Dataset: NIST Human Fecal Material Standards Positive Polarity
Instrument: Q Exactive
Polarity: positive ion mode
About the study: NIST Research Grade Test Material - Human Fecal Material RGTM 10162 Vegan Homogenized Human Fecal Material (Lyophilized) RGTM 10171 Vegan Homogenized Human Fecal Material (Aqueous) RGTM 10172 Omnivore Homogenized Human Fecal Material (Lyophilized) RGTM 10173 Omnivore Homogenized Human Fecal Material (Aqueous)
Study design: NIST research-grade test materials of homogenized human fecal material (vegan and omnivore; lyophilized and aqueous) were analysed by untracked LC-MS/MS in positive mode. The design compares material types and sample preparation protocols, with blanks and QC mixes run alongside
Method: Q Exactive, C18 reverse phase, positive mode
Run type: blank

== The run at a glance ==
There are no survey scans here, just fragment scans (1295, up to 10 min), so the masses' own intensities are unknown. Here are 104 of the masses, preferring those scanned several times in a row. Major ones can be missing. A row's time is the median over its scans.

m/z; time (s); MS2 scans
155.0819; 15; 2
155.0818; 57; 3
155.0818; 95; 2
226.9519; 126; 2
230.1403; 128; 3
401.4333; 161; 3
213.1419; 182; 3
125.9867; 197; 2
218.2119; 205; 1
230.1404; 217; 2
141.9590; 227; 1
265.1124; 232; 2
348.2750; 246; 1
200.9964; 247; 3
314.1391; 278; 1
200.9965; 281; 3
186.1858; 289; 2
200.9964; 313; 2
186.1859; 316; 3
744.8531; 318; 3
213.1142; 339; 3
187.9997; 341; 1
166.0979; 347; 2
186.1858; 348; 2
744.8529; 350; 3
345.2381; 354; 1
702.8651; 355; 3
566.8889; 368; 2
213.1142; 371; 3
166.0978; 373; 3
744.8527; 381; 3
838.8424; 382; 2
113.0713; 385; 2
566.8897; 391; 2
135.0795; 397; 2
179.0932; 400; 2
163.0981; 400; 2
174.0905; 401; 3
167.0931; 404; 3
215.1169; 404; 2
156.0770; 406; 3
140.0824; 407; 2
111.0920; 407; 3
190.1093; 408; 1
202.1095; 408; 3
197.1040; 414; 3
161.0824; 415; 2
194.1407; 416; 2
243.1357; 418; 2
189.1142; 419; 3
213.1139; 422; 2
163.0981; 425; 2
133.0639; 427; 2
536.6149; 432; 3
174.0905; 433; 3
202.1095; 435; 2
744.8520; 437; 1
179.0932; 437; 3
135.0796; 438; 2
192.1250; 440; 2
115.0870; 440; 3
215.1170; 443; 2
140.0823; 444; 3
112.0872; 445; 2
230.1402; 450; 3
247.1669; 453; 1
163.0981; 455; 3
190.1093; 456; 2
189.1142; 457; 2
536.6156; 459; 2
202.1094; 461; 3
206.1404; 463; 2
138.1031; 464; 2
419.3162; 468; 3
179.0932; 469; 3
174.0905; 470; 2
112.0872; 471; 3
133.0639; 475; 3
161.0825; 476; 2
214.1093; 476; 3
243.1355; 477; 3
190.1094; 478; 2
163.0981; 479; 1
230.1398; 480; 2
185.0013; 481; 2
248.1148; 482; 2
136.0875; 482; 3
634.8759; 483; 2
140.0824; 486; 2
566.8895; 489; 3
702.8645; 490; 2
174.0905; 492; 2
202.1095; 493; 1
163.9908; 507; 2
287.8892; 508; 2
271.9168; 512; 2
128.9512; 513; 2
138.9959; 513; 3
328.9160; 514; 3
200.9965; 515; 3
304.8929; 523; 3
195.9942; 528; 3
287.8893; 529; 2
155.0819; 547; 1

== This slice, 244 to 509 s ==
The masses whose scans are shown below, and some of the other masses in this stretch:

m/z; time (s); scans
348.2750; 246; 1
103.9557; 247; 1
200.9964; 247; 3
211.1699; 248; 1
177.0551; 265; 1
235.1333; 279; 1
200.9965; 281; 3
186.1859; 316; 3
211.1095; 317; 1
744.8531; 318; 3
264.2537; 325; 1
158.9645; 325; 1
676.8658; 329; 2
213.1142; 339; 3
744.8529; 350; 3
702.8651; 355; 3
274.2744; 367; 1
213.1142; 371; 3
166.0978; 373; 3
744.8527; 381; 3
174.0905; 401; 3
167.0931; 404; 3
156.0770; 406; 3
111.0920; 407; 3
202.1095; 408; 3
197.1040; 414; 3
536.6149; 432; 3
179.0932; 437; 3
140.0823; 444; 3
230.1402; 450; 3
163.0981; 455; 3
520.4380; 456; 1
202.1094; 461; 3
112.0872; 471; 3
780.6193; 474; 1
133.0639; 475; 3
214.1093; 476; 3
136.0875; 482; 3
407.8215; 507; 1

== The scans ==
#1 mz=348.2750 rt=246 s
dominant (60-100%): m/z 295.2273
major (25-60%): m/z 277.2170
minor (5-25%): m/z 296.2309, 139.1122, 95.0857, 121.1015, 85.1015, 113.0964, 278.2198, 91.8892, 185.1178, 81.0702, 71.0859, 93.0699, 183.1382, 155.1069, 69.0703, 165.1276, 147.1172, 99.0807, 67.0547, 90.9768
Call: Ion C18H38NO5+, likely [M+NH4]+ of C18H34O5; structure open. Estimated probability 0.93.
Peaks:
m/z 295.2273 C18H31O3+ (2 H2O + NH3 lost)
m/z 277.2170 C18H29O2+
m/z 185.1178 C10H17O3+
m/z 183.1382 C11H19O2+
m/z 165.1276 C11H17O+
m/z 155.1069 C9H15O2+
m/z 147.1172 C11H15+
m/z 139.1122 C9H15O+
m/z 121.1015 C9H13+
m/z 113.0964 C7H13O+
m/z 99.0807 C6H11O+
m/z 95.0857 C7H11+
m/z 93.0699 C7H9+
m/z 85.1015 C6H13+
m/z 81.0702 C6H9+
m/z 71.0859 C5H11+
m/z 69.0703 C5H9+
m/z 67.0547 C5H7+

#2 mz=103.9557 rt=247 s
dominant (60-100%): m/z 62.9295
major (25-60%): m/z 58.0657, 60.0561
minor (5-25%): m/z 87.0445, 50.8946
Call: Not annotated.

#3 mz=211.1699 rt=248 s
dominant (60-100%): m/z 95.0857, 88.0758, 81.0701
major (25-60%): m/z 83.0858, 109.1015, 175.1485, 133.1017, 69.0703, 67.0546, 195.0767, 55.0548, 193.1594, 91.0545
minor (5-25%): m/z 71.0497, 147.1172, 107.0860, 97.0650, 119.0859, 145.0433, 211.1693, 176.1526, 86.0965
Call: Losses from the precursor: H2O to 193.1594, 2 H2O to 175.1485. Low-mass fragments fit 109.1015 C8H13+, 107.0860 C8H11+, 97.0650 C6H9O+, 95.0857 C7H11+, 83.0858 C6H11+, 81.0701 C6H9+, 71.0497 C4H7O+, 69.0703 C5H9+, 67.0546 C5H7+, 55.0548 C4H7+.

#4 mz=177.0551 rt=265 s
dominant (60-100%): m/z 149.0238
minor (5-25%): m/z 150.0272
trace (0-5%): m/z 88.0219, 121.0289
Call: The ion is C10H9O3+. May be an in-source fragment. Estimated probability 0.96.
Peaks:
m/z 149.0238 C8H5O3+ (C2H4 lost)

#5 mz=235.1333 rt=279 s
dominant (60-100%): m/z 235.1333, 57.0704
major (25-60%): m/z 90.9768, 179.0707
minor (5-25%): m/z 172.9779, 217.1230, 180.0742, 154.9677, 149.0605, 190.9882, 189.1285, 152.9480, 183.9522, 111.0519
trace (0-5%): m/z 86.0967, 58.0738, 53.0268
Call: Ion C14H19O3+, likely [M+H]+ of C14H18O3; structure open. Estimated probability 0.94.
Candidates for C14H18O3 [M+H]+, with the chance of each:
7-tert-butyl-5,8-dihydroxy-3,4-dihydro-2H-naphthalen-1-one, CC(C)(C)c1cc(O)c2c(c1O)C(=O)CCC2: 9%
1-(3-acetyl-5-tert-butyl-2-hydroxyphenyl)ethanone, CC(=O)c1cc(C(C)(C)C)cc(C(C)=O)c1O: 4%
CC(C)(C)c1cc(C(=O)O)c(O)c2c1CCC2: 4%
not listed: 83%
Peaks:
m/z 235.1333 precursor
m/z 217.1230 C14H17O2+ (H2O lost)
m/z 189.1285 C13H17O+ (CH2O2 lost)
m/z 179.0707 C10H11O3+ (C4H8 lost)
m/z 149.0605 C9H9O2+ (C5H10O lost)
m/z 57.0704 C4H9+

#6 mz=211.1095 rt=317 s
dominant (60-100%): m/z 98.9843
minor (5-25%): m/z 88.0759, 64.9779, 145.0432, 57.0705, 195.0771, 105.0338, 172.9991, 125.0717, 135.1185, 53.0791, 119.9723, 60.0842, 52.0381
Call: Ion C8H20O4P+, likely [M+H]+ of C8H19O4P; structure open. Estimated probability 0.93. Likely class: Organic phosphoric acids and derivatives.
Candidates for C8H19O4P [M+H]+, with the chance of each:
Di-n-butyl phosphate, CCCCOP(=O)(O)OCCCC: 39%
Octyl dihydrogen phosphate, CCCCCCCCOP(=O)(O)O: 6%
butyl 2-methylpropyl hydrogen phosphate, CCCCOP(=O)(O)OCC(C)C: 5%
butyl tert-butyl hydrogen phosphate, CCCCOP(=O)(O)OC(C)(C)C: 4%
not listed: 46%
Peaks:
m/z 98.9843 H4O4P+
m/z 57.0705 C4H9+

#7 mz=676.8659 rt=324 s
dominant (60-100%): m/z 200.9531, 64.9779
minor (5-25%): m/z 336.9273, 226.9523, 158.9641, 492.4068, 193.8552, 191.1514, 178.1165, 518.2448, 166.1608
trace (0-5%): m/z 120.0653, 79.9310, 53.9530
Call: Reads as inorganic or metal-containing ion. Estimated probability 0.80.

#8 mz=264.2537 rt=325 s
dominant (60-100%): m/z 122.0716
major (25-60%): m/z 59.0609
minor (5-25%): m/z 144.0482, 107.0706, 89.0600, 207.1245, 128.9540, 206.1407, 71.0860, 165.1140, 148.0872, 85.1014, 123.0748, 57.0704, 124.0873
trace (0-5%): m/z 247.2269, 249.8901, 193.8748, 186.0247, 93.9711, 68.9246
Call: The ion is C14H34NO3+. A better scan would help confirm this.

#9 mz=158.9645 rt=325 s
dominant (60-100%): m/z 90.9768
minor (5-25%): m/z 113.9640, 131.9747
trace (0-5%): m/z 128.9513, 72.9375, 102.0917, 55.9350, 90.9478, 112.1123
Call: Reads as salt cluster ion. Estimated probability 0.80.

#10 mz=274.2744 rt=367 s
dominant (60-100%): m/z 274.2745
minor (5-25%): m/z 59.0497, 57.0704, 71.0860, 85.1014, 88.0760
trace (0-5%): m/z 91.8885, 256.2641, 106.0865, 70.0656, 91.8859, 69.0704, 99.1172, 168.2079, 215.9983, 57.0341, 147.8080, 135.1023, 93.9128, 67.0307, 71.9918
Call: The ion is C16H36NO2+. Estimated probability 1.00.
Peaks:
m/z 274.2745 precursor
m/z 256.2641 C16H34NO+ (H2O lost)
m/z 106.0865 C4H12NO2+
m/z 99.1172 C7H15+
m/z 88.0760 C4H10NO+
m/z 85.1014 C6H13+
m/z 71.0860 C5H11+
m/z 70.0656 C4H8N+
m/z 69.0704 C5H9+
m/z 59.0497 C3H7O+
m/z 57.0704 C4H9+
m/z 57.0341 C3H5O+

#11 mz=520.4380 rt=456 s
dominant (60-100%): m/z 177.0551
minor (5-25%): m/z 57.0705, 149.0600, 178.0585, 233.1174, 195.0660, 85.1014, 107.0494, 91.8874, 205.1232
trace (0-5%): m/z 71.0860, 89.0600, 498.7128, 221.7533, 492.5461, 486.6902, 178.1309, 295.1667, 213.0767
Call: Ion C32H58NO4+, likely [M+NH4]+ of C32H54O4; structure open. Estimated probability 0.95.
Peaks:
m/z 233.1174 C14H17O3+
m/z 205.1232 C13H17O2+
m/z 195.0660 C10H11O4+
m/z 177.0551 C10H9O3+
m/z 149.0600 C9H9O2+
m/z 107.0494 C7H7O+
m/z 85.1014 C6H13+
m/z 71.0860 C5H11+
m/z 57.0705 C4H9+

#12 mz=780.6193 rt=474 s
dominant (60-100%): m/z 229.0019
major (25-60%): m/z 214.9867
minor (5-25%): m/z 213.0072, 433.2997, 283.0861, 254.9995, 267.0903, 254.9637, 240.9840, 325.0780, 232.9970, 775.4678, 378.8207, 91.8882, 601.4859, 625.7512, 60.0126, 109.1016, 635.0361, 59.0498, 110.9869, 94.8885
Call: Low-mass fragments fit 109.1016 C8H13+, 59.0498 C3H7O+.

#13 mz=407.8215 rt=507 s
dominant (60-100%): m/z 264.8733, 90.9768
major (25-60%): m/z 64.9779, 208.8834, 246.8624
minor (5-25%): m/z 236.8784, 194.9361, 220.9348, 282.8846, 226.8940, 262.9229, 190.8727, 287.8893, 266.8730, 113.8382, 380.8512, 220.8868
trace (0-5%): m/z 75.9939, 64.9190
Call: Reads as inorganic or metal-containing ion. Estimated probability 0.65.

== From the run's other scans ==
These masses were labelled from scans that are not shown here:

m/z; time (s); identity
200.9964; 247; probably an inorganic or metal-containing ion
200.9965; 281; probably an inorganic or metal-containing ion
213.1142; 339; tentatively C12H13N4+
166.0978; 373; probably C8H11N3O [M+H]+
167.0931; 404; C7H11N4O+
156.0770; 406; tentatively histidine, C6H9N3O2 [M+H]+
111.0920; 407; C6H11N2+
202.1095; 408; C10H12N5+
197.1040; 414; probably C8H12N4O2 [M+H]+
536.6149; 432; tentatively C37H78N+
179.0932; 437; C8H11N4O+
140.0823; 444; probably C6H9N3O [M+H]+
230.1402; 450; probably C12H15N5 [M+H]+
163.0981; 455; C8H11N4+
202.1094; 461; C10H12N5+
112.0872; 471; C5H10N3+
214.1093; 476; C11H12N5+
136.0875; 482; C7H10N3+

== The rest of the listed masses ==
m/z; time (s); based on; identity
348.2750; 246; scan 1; probably C18H34O5 [M+NH4]+
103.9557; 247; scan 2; unknown
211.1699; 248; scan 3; unknown
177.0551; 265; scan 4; C10H9O3+
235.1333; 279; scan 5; probably C14H18O3 [M+H]+
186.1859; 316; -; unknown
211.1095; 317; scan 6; probably C8H19O4P [M+H]+
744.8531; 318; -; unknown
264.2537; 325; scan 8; probably C14H34NO3+
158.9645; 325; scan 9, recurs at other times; probably a salt cluster ion (perhaps background, or a peak's tail)
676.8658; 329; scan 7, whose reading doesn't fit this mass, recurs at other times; unknown (perhaps background, or a peak's tail)
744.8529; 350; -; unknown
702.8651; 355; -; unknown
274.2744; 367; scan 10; C16H36NO2+
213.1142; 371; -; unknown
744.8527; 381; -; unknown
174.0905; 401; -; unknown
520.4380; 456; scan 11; probably C32H54O4 [M+NH4]+
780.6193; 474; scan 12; unknown
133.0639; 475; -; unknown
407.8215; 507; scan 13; probably an inorganic or metal-containing ion